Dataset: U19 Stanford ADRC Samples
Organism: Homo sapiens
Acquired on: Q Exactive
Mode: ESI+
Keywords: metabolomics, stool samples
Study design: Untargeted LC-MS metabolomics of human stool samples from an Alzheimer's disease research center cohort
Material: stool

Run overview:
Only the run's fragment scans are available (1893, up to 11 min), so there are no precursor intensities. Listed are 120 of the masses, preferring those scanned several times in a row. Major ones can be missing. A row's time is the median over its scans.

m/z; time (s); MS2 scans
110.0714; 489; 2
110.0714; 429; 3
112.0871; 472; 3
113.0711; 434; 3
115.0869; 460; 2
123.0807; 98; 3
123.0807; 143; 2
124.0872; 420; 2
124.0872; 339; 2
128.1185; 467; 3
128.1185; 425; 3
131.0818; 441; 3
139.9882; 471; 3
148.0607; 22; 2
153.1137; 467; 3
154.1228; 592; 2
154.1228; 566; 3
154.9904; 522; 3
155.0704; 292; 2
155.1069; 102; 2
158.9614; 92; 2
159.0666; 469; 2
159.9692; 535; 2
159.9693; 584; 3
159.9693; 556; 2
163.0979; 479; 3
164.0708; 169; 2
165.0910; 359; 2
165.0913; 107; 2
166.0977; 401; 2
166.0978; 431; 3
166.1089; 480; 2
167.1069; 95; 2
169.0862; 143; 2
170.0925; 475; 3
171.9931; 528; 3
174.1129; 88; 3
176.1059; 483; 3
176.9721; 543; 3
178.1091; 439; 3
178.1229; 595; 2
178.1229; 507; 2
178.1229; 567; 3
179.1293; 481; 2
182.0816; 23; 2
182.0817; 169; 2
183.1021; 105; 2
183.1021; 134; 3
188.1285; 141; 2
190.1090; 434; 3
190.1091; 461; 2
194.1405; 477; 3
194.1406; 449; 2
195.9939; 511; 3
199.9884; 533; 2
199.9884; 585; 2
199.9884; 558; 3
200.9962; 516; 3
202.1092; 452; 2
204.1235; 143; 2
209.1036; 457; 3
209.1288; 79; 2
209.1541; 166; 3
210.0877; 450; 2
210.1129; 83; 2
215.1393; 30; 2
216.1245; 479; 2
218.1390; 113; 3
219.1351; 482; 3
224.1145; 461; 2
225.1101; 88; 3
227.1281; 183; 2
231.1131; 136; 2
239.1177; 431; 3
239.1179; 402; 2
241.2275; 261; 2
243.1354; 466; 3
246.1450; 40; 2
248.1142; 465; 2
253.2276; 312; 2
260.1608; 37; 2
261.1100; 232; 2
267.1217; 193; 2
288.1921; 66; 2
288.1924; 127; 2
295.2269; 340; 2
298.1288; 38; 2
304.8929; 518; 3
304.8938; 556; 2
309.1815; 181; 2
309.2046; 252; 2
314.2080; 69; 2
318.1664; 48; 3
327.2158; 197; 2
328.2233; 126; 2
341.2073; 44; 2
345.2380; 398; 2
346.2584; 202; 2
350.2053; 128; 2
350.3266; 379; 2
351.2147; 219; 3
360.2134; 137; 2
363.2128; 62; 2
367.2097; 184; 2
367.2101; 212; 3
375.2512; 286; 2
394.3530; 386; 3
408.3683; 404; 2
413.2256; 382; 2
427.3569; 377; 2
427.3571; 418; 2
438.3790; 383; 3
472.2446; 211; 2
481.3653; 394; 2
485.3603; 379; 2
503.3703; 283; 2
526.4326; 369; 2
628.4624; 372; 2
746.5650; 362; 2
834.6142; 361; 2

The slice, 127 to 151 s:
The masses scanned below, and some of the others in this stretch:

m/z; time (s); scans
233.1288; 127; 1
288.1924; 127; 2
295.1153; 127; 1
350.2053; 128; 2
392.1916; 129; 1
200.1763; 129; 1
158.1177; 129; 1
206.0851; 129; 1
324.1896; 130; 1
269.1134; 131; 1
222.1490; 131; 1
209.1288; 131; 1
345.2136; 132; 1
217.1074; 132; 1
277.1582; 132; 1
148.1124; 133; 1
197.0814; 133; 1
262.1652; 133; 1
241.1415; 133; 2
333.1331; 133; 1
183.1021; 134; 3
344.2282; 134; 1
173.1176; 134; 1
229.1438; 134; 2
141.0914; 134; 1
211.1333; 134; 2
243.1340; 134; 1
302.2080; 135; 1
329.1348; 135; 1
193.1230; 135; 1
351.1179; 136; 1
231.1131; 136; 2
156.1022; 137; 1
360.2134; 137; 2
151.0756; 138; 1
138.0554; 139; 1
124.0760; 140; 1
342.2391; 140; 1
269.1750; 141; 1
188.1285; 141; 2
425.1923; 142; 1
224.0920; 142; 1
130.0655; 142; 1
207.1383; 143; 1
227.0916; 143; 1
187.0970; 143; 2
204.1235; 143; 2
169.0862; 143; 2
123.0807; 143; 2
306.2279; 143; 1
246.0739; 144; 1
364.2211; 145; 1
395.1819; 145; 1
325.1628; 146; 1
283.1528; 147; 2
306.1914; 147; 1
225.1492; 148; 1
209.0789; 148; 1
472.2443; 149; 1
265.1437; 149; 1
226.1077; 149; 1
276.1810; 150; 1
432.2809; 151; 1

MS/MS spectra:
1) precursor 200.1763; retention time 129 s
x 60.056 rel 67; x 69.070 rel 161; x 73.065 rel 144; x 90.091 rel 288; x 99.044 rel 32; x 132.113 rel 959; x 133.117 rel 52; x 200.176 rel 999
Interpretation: C10H22N3O+; most likely C10H21N3O as [M+H]+. No structure assigned. Confidence 0.97.
Peaks:
- 69.070 C5H9+
- 73.065 C4H9O+
- 90.091 C4H12NO+
- 132.113 C5H14N3O+ (loss of C5H8)
- 200.176 C10H22N3O+ precursor
Ranked candidates for C10H21N3O [M+H]+:
- CC(C)=CCNC(=N)NCCCCO (in silico) 0.13
- CC(C)=CCN(CCCCO)C(=N)N (in silico) 0.03
- none of these 0.84

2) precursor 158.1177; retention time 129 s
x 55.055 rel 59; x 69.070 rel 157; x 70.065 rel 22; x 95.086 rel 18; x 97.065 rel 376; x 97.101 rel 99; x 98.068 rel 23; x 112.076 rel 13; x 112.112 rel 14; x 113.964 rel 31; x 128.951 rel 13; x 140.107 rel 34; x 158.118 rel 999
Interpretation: Composition C8H16NO2+; not identified further. Confidence 1.00.
Peaks:
- 55.055 C4H7+
- 69.070 C5H9+ (loss of C3H7NO2)
- 70.065 C4H8N+ (loss of C4H8O2)
- 95.086 C7H11+ (loss of CH5NO2)
- 97.065 C6H9O+ (loss of C2H7NO)
- 97.101 C7H13+ (loss of CH3NO2)
- 140.107 C8H14NO+ (loss of H2O)
- 158.118 C8H16NO2+ precursor

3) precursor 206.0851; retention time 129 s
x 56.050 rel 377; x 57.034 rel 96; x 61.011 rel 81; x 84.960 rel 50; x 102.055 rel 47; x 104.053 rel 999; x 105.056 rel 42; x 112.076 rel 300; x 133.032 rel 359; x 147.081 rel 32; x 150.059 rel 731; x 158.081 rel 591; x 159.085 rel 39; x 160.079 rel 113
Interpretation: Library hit: CCC(=O)NC(CCSC)C(=O)O; C8H15NO3S; [M+H]+.
Peaks:
- 56.050 C3H6N+
- 57.034 C3H5O+
- 61.011 C2H5S+
- 102.055 C4H8NO2+
- 104.053 C4H10NS+
- 112.076 C6H10NO+ (loss of C2H6O2S)
- 133.032 C5H9O2S+ from *C(CCSC)C(=O)O
- 150.059 C5H12NO2S+ from *NC(CCSC)C(=O)O
- 158.081 C7H12NO3+ (loss of CH4S)
- 160.079 C7H14NOS+ (loss of CH2O2)

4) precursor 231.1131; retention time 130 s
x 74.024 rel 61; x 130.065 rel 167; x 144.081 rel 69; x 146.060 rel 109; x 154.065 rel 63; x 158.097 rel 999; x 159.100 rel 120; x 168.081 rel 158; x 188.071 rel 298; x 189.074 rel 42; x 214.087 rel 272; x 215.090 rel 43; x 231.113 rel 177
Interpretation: [M+H]+ of Tetrahydroharman-3-carboxylic acid (C13H14N2O2); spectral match. N1C(C(=O)O)Cc2c([nH]c3ccccc23)C1C.
Peaks:
- 74.024 C2H4NO2+
- 130.065 C9H8N+ indolylmethyl (quinolinium)
- 144.081 C10H10N+ (loss of C3H5NO2)
- 146.060 C9H8NO+ (loss of C4H7NO)
- 154.065 C11H8N+ (loss of C2H7NO2)
- 158.097 C11H12N+ (loss of C2H3NO2)
- 168.081 C12H10N+ (loss of CH5NO2)
- 188.071 C11H10NO2+ (loss of C2H5N)
- 214.087 C13H12NO2+ (loss of NH3)
- 231.113 C13H15N2O2+ precursor

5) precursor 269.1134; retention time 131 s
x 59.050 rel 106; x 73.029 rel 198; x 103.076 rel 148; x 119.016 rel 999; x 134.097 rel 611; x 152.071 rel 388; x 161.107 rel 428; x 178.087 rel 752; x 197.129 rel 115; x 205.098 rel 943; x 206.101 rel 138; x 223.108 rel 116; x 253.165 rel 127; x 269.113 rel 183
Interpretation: C12H17N2O5+; most likely C12H16N2O5 as [M+H]+. No structure assigned. Confidence 0.93. Class: Carboxylic acids and derivatives.
Peaks:
- 59.050 C3H7O+
- 73.029 C3H5O2+
- 103.076 C5H11O2+
- 134.097 C9H12N+
- 152.071 C8H10NO2+
- 161.107 C10H13N2+
- 178.087 C10H12NO2+ (loss of C2H5NO3)
- 197.129 C10H17N2O2+ (loss of C2O3)
- 205.098 C11H13N2O2+ (loss of CH2O2 + H2O)
- 223.108 C11H15N2O3+ (loss of CH2O2)
- 269.113 C12H17N2O5+ precursor
Ranked candidates for C12H16N2O5 [M+H]+:
- NC(CCCCn1c(C=O)ccc1C(=O)O)C(=O)O (in silico) 0.18
- none of these 0.82

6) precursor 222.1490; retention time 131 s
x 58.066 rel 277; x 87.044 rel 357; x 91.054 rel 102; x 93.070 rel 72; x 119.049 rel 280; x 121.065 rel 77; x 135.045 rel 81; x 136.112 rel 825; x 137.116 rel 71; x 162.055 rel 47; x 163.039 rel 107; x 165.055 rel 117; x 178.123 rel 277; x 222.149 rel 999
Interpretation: Composition C13H20NO2+; not identified further. Confidence 0.99.
Peaks:
- 58.066 C3H8N+
- 87.044 C4H7O2+
- 91.054 C7H7+
- 93.070 C7H9+
- 119.049 C8H7O+
- 121.065 C8H9O+
- 135.045 C8H7O2+ (loss of C5H13N)
- 136.112 C9H14N+ (loss of C4H6O2)
- 178.123 C11H16NO+ (loss of C2H4O)
- 222.149 C13H20NO2+ precursor

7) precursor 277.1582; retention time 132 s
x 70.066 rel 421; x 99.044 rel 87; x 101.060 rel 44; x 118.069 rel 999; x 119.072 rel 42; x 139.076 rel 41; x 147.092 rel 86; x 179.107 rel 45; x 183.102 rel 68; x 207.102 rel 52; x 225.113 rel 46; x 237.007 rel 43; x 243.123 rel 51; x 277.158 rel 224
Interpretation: C12H25N2O3S+; most likely C12H24N2O3S as [M+H]+. No structure assigned. Confidence 0.92.
Peaks:
- 70.066 C4H8N+
- 99.044 C5H7O2+
- 101.060 C5H9O2+
- 118.069 C5H12NS+
- 139.076 C8H11O2+
- 147.092 C9H11N2+
- 179.107 C11H15O2+
- 183.102 C10H15O3+
- 277.158 C12H25N2O3S+ precursor

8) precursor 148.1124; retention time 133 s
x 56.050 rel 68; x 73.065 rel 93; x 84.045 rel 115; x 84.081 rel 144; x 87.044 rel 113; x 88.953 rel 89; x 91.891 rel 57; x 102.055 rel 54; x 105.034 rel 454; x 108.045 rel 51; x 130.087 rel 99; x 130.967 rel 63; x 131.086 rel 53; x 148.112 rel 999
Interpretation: Best ion formula, uncertain: C10H14N+.

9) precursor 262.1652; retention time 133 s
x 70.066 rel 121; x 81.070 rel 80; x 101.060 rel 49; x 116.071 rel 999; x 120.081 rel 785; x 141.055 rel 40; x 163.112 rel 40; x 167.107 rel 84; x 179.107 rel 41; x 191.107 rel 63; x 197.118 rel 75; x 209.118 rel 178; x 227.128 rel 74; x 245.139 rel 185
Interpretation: Composition C12H24NO5+; not identified further. Confidence 1.00.
Peaks:
- 81.070 C6H9+
- 101.060 C5H9O2+
- 163.112 C11H15O+
- 167.107 C10H15O2+
- 179.107 C11H15O2+
- 191.107 C12H15O2+
- 197.118 C11H17O3+
- 209.118 C12H17O3+ (loss of 2 H2O + NH3)
- 227.128 C12H19O4+ (loss of H2O + NH3)
- 245.139 C12H21O5+ (loss of NH3)

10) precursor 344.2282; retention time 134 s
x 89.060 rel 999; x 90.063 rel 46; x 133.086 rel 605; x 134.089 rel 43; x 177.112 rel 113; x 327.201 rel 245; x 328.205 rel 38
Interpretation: C14H30O8, seen as [M+NH4]+; assigned to heptaethylene glycol, OCCOCCOCCOCCOCCOCCOCCO. Confidence 0.96. Class: Organooxygen compounds.
Peaks:
- 89.060 C4H9O2+ from *CCOCCO
- 133.086 C6H13O3+ from *CCOCCOCCO
- 177.112 C8H17O4+ from *CCOCCOCCOCCO
- 327.201 C14H31O8+ (loss of NH3)
Ranked candidates for C14H30O8 [M+NH4]+:
- heptaethylene glycol, OCCOCCOCCOCCOCCOCCOCCO 0.96
- none of these 0.04

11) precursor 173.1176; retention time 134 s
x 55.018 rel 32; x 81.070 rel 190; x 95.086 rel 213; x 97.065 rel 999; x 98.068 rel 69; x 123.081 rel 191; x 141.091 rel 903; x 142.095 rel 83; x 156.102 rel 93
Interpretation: C9H17O3+; most likely C9H16O3 as [M+H]+. No structure assigned. Confidence 0.96.
Peaks:
- 81.070 C6H9+ (loss of C3H8O3)
- 95.086 C7H11+ (loss of C2H6O3)
- 97.065 C6H9O+ (loss of C3H8O2)
- 123.081 C8H11O+
- 141.091 C8H13O2+ (loss of CH4O)
Ranked candidates for C9H16O3 [M+H]+:
- methyl 3-(oxan-3-yl)propanoate, COC(=O)CCC1CCCOC1 0.11
- none of these 0.89

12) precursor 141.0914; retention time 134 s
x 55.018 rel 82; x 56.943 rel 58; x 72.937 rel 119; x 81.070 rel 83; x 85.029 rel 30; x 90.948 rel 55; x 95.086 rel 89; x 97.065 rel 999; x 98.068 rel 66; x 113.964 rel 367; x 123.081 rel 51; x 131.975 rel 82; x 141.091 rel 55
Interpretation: Composition C8H13O2+; not identified further. Confidence 1.00.
Peaks:
- 55.018 C3H3O+ (loss of C5H10O)
- 81.070 C6H9+ (loss of C2H4O2)
- 95.086 C7H11+ (loss of CH2O2)
- 97.065 C6H9O+ (loss of C2H4O)
- 123.081 C8H11O+ (loss of H2O)
- 141.091 C8H13O2+ precursor
Ranked candidates for C8H12O2 [M+H]+:
- ethenyl hex-2-enoate, C=COC(=O)C=CCCC 0.23
- 6-ethenoxyhex-1-en-3-one, C=COCCCC(=O)C=C 0.07
- CCCC=CC(=O)CC=O (in silico) 0.05
- 5-oxooct-6-enal, CC=CC(=O)CCCC=O 0.04
- ethenyl 4-methylpent-2-enoate, C=COC(=O)C=CC(C)C 0.04
- none of these 0.57

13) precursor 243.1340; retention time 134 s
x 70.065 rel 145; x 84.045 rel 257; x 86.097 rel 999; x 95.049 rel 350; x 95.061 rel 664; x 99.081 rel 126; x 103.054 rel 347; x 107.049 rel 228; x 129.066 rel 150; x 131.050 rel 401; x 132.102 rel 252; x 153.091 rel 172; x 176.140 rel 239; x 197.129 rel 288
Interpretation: Best ion formula, uncertain: C11H19N2O4+. Confidence 0.83.
Peaks:
- 70.065 C4H8N+
- 84.045 C4H6NO+
- 86.097 C5H12N+
- 95.049 C6H7O+
- 95.061 C5H7N2+
- 99.081 C6H11O+
- 103.054 C8H7+
- 107.049 C7H7O+
- 129.066 C5H9N2O2+
- 131.050 C9H7O+
- 132.102 C6H14NO2+
- 153.091 C9H13O2+ (loss of C2H6N2O2)
- 197.129 C10H17N2O2+ (loss of CH2O2)

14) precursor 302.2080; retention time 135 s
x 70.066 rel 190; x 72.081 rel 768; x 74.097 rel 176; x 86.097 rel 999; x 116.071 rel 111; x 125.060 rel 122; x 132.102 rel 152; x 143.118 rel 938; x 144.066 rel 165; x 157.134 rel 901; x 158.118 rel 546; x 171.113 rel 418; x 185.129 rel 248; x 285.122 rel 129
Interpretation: C14H28N3O4+; most likely C14H27N3O4 as [M+H]+. No structure assigned. Confidence 0.95.
Peaks:
- 70.066 C4H8N+
- 72.081 C4H10N+
- 74.097 C4H12N+
- 86.097 C5H12N+
- 116.071 C5H10NO2+
- 125.060 C7H9O2+
- 132.102 C6H14NO2+
- 143.118 C7H15N2O+
- 144.066 C6H10NO3+
- 157.134 C8H17N2O+
- 158.118 C8H16NO2+
- 171.113 C8H15N2O2+
- 185.129 C9H17N2O2+

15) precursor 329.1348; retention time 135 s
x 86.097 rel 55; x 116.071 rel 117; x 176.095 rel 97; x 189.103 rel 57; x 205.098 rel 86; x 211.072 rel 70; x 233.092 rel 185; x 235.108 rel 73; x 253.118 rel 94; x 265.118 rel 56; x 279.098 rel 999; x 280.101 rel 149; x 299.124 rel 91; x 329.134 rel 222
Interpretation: C14H21N2O7+; most likely C14H20N2O7 as [M+H]+. No structure assigned. Confidence 0.95. Class: Carboxylic acids and derivatives.
Peaks:
- 86.097 C5H12N+
- 116.071 C5H10NO2+
- 189.103 C11H13N2O+
- 205.098 C11H13N2O2+
- 211.072 C9H11N2O4+
- 233.092 C12H13N2O3+
- 235.108 C12H15N2O3+ (loss of C2H6O4)
- 253.118 C12H17N2O4+ (loss of C2H4O3)
- 265.118 C13H17N2O4+ (loss of CH2O2 + H2O)
- 279.098 C13H15N2O5+
- 299.124 C13H19N2O6+ (loss of CH2O)
- 329.134 C14H21N2O7+ precursor
Ranked candidates for C14H20N2O7 [M+H]+:
- CC=C(NC1=C(OC)C(=NCC(=O)O)CC(O)(CO)C1)C(=O)O 0.21
- COC1=C(NC(C(=O)O)C(C)O)C=C(CO)CC1=NCC(=O)O (in silico) 0.07
- none of these 0.72

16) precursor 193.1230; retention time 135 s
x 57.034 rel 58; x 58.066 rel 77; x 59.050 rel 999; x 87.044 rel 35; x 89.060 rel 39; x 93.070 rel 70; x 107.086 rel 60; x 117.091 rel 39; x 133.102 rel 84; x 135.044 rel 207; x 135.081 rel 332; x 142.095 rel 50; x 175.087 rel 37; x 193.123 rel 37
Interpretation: Composition C12H17O2+; not identified further. Confidence 1.00.
Peaks:
- 57.034 C3H5O+
- 59.050 C3H7O+
- 93.070 C7H9+
- 107.086 C8H11+ (loss of C4H6O2)
- 133.102 C10H13+ (loss of C2H4O2)
- 135.044 C8H7O2+ (loss of C4H10)
- 135.081 C9H11O+ (loss of C3H6O)
- 193.123 C12H17O2+ precursor
Ranked candidates for C12H16O2 [M+H]+:
- 4-Methyl-2-(1-phenylethyl)-1,3-dioxolane, CC1COC(C(C)c2ccccc2)O1 0.19
- none of these 0.81

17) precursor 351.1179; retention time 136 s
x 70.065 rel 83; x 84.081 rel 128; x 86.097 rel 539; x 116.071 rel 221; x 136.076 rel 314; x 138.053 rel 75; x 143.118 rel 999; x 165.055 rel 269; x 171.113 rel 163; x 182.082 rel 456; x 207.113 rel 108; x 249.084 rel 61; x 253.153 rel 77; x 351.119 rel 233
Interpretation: Comes out with scan 15, and the two masses fit one molecule, C14H20N2O7, as [M+H]+ there and [M+Na]+ here. So this ion is probably C14H20N2NaO7+.
Peaks:
- 70.065 C4H8N+
- 84.081 C5H10N+
- 86.097 C5H12N+
- 116.071 C5H10NO2+
- 136.076 C8H10NO+
- 138.053 C5H9NNaO2+
- 143.118 C7H15N2O+
- 165.055 C9H9O3+
- 171.113 C8H15N2O2+
- 182.082 C9H12NO3+
- 207.113 C11H15N2O2+
- 249.084 C10H14N2NaO4+
- 351.119 C14H20N2NaO7+ precursor

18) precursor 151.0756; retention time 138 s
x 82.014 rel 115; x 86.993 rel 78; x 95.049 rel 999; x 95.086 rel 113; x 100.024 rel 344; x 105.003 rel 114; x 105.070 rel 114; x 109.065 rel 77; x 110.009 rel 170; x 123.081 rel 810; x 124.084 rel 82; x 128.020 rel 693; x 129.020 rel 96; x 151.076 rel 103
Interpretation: Composition C9H11O2+; not identified further. Confidence 0.96.
Peaks:
- 95.049 C6H7O+ (loss of C3H4O)
- 95.086 C7H11+ (loss of C2O2)
- 105.070 C8H9+ (loss of CH2O2)
- 109.065 C7H9O+ (loss of C2H2O)
- 123.081 C8H11O+ (loss of CO)
- 151.076 C9H11O2+ precursor

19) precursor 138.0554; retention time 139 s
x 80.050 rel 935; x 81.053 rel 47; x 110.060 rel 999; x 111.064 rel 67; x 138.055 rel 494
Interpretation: Composition C7H8NO2+; not identified further. Confidence 0.94.
Peaks:
- 80.050 C5H6N+ (loss of C2H2O2)
- 110.060 C6H8NO+ (loss of CO)
- 138.055 C7H8NO2+ precursor

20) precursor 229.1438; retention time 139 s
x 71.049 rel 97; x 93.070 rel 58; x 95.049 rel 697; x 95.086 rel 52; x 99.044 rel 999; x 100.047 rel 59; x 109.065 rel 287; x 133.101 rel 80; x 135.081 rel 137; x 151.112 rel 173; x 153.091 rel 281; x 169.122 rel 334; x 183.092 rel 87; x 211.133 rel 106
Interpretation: Composition C12H21O4+; not identified further. Confidence 1.00.
Peaks:
- 71.049 C4H7O+
- 93.070 C7H9+
- 95.049 C6H7O+
- 95.086 C7H11+
- 99.044 C5H7O2+
- 109.065 C7H9O+
- 133.101 C10H13+
- 135.081 C9H11O+
- 151.112 C10H15O+ (loss of C2H6O3)
- 153.091 C9H13O2+ (loss of C3H8O2)
- 169.122 C10H17O2+ (loss of C2H4O2)
- 211.133 C12H19O3+ (loss of H2O)

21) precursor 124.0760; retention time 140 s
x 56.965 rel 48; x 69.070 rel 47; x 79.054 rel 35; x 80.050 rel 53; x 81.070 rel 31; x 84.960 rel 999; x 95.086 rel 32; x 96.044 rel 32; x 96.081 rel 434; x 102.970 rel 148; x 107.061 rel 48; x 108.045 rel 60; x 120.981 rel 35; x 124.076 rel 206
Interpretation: Composition C7H10NO+; not identified further. Some main peaks are unassigned, so the spectrum may be mixed.

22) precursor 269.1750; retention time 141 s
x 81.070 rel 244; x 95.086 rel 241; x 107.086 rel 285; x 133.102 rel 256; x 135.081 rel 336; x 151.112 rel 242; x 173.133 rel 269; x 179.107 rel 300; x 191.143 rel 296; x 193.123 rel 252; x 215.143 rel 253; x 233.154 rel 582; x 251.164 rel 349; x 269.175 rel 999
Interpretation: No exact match. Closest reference: Dihydroartemisinin, CC1CCC2C(C)C(O)OC3OC4(C)CCC1C32OO4 ([M+H-H2O]+ 267.1591), shifted by +2.0157 (+H2). 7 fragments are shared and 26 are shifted. Ion formula C15H25O4+. Treat the relationship as a lead only.
Peaks:
- 81.070 C6H9+
- 95.086 C7H11+
- 107.086 C8H11+
- 133.102 C10H13+
- 135.081 C9H11O+
- 151.112 C10H15O+
- 173.133 C13H17+
- 191.143 C13H19O+ (loss of C2H6O3)
- 193.123 C12H17O2+ (loss of C3H8O2)
- 215.143 C15H19O+ (loss of 3 H2O)
- 233.154 C15H21O2+ (loss of 2 H2O)
- 251.164 C15H23O3+ (loss of H2O)
- 269.175 C15H25O4+ precursor

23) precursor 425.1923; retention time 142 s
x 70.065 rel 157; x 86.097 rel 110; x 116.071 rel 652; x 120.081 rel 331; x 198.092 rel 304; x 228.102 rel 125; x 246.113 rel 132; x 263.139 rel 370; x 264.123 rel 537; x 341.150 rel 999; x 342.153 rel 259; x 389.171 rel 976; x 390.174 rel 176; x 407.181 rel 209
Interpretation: C20H29N2O8+; most likely C20H28N2O8 as [M+H]+. No structure assigned. Confidence 0.94.
Peaks:
- 70.065 C4H8N+
- 86.097 C5H12N+
- 116.071 C5H10NO2+
- 120.081 C8H10N+
- 198.092 C13H12NO+
- 228.102 C14H14NO2+
- 246.113 C14H16NO3+
- 263.139 C14H19N2O3+
- 264.123 C14H18NO4+
- 341.150 C19H21N2O4+
- 389.171 C20H25N2O6+ (loss of 2 H2O)
- 407.181 C20H27N2O7+ (loss of H2O)
Ranked candidates for C20H28N2O8 [M+H]+:
- O=C(CNC(Cc1ccccc1)C(=O)N1CCCC1C(=O)O)C(O)C(O)C(O)CO (in silico) 0.13
- O=C(O)C1CCCN1C(=O)C(Cc1ccccc1)NCC1(O)OC(CO)C(O)C1O (in silico) 0.04
- none of these 0.83

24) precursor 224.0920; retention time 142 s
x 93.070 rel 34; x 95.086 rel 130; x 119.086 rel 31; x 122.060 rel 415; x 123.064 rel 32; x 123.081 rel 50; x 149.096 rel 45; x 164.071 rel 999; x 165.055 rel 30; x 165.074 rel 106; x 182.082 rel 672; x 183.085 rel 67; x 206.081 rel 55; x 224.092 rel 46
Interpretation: Composition C11H14NO4+; not identified further. Confidence 0.99.
Peaks:
- 95.086 C7H11+
- 122.060 C7H8NO+
- 123.081 C8H11O+
- 149.096 C10H13O+ (loss of CHNO3)
- 164.071 C9H10NO2+ (loss of C2H4O2)
- 182.082 C9H12NO3+ (loss of C2H2O)
- 206.081 C11H12NO3+ (loss of H2O)
- 224.092 C11H14NO4+ precursor

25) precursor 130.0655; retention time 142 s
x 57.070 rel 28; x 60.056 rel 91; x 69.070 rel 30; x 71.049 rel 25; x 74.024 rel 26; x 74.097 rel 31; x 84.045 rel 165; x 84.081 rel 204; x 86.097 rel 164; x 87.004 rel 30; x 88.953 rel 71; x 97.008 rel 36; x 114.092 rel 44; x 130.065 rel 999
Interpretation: Best ion formula, uncertain: C9H8N+. May be an in-source fragment.

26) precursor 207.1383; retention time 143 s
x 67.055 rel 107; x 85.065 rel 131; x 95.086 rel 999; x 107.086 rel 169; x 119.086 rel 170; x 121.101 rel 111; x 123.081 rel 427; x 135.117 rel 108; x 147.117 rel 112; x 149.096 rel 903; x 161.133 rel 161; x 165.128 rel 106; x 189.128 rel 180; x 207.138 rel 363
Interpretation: Composition C13H19O2+; not identified further. Confidence 1.00.
Peaks:
- 67.055 C5H7+
- 85.065 C5H9O+
- 95.086 C7H11+
- 107.086 C8H11+
- 119.086 C9H11+ (loss of C4H8O2)
- 121.101 C9H13+ (loss of C4H6O2)
- 123.081 C8H11O+ (loss of C5H8O)
- 135.117 C10H15+ (loss of C3H4O2)
- 147.117 C11H15+ (loss of C2H4O2)
- 149.096 C10H13O+ (loss of C3H6O)
- 161.133 C12H17+ (loss of CH2O2)
- 165.128 C11H17O+ (loss of C2H2O)
- 189.128 C13H17O+ (loss of H2O)
- 207.138 C13H19O2+ precursor

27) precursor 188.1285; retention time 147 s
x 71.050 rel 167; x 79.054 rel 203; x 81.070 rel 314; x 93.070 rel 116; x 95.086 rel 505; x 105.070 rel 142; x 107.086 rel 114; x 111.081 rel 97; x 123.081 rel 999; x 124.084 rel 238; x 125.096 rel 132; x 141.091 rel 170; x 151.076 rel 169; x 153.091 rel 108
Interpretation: C9H18NO3+; most likely C9H14O3 as [M+NH4]+. No structure assigned. Confidence 0.92.
Peaks:
- 71.050 C4H7O+
- 79.054 C6H7+
- 81.070 C6H9+
- 93.070 C7H9+
- 95.086 C7H11+ (loss of C2H7NO3)
- 105.070 C8H9+
- 107.086 C8H11+
- 111.081 C7H11O+ (loss of C2H7NO2)
- 123.081 C8H11O+
- 125.096 C8H13O+ (loss of CH5NO2)
- 141.091 C8H13O2+ (loss of CH5NO)
- 153.091 C9H13O2+ (loss of H2O + NH3)

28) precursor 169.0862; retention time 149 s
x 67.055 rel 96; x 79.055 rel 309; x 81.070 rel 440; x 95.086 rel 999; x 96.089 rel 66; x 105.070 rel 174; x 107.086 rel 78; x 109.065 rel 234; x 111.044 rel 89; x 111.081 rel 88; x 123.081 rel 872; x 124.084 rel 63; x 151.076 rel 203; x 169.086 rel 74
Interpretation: Level 3: related to the [M+H]+ ion of Terrein, CCCC1CC(=O)C(=O)C1=O, with +CH2 (+14.0157 Da). 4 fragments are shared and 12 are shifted. That gives C9H12O3 ([M+H]+). Likely change: one more CH2 (methylated form or homolog). Treat the relationship as a lead only.
Peaks:
- 67.055 C5H7+
- 79.055 C6H7+ (loss of C3H6O3)
- 81.070 C6H9+ (loss of C3H4O3)
- 95.086 C7H11+ (loss of C2H2O3)
- 105.070 C8H9+ (loss of CH2O2 + H2O)
- 107.086 C8H11+ (loss of CH2O3)
- 109.065 C7H9O+ (loss of C2H4O2)
- 111.044 C6H7O2+ (loss of C3H6O)
- 111.081 C7H11O+ (loss of C2H2O2)
- 123.081 C8H11O+ (loss of CH2O2)
- 151.076 C9H11O2+ (loss of H2O)
- 169.086 C9H13O3+ precursor

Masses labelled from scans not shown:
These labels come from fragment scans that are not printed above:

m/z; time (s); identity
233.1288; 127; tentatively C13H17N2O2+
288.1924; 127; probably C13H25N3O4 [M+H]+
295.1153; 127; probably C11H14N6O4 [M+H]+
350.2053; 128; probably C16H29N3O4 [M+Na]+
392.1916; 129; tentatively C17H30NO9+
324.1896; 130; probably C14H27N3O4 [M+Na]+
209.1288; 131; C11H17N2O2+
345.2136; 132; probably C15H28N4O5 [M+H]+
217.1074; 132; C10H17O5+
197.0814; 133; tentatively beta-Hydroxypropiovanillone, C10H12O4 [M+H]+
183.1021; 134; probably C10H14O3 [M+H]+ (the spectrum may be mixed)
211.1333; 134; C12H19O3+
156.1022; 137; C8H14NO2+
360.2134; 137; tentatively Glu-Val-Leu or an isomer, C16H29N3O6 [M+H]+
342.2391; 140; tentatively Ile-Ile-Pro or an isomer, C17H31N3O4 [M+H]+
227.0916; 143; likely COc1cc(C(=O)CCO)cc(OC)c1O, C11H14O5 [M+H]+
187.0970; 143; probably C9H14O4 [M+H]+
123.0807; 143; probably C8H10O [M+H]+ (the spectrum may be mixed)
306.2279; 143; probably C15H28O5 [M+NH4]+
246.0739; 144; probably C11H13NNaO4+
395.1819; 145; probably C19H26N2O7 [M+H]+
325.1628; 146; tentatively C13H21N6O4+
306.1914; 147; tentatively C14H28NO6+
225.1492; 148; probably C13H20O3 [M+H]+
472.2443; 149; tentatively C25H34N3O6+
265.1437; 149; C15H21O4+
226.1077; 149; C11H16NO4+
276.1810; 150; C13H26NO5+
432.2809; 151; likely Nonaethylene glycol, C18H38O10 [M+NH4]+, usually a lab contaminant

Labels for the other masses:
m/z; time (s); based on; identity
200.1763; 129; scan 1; probably C10H21N3O [M+H]+
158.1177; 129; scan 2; C8H16NO2+
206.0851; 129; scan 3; putatively CCC(=O)NC(CCSC)C(=O)O, C8H15NO3S [M+H]+
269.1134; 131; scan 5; probably C12H16N2O5 [M+H]+
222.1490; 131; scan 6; C13H20NO2+
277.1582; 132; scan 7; probably C12H24N2O3S [M+H]+
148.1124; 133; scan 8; tentatively C10H14N+
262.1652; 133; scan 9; C12H24NO5+
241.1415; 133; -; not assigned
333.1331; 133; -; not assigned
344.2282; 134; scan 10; heptaethylene glycol, C14H30O8 [M+NH4]+, usually a lab contaminant
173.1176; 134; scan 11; probably C9H16O3 [M+H]+
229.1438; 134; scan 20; C12H21O4+
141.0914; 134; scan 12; C8H13O2+
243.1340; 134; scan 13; tentatively C11H19N2O4+
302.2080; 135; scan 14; probably C14H27N3O4 [M+H]+
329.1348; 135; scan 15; probably C14H20N2O7 [M+H]+
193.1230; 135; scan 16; C12H17O2+
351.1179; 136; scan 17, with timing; probably [M+Na]+ of the molecule that gives 329.1348 (C14H20N2O7)
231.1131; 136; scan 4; putatively Tetrahydroharman-3-carboxylic acid, C13H14N2O2 [M+H]+
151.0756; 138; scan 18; C9H11O2+
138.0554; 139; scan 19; C7H8NO2+
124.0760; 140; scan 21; probably C7H10NO+ (the spectrum may be mixed)
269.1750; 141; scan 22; C15H25O4+
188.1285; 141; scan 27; probably C9H14O3 [M+NH4]+
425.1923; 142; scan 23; probably C20H28N2O8 [M+H]+
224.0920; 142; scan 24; C11H14NO4+
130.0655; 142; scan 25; tentatively C9H8N+
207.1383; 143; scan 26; C13H19O2+
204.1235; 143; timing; probably [M+NH4]+ of the molecule that gives 187.0970 (C9H14O4)
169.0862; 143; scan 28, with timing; probably [M+H-H2O]+ of the molecule that gives 187.0970 (C9H14O4)
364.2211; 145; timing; probably [M+Na]+ of the molecule that gives 342.2391 (tentatively Ile-Ile-Pro or an isomer)
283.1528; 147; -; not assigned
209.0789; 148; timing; probably [M+Na]+ of the molecule that gives 187.0970 (C9H14O4)

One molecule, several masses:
- At 135 s, 2 masses probably come from one molecule, C14H20N2O7: 329.1348 [M+H]+ and 351.1179 [M+Na]+.
- At 140 s, 2 masses probably come from one molecule, tentatively Ile-Ile-Pro or an isomer (C17H31N3O4): 342.2391 [M+H]+ and 364.2211 [M+Na]+.
- At 143 s, 4 masses probably come from one molecule, C9H14O4: 187.0970 [M+H]+, 209.0789 [M+Na]+, 204.1235 [M+NH4]+ and 169.0862 [M+H-H2O]+.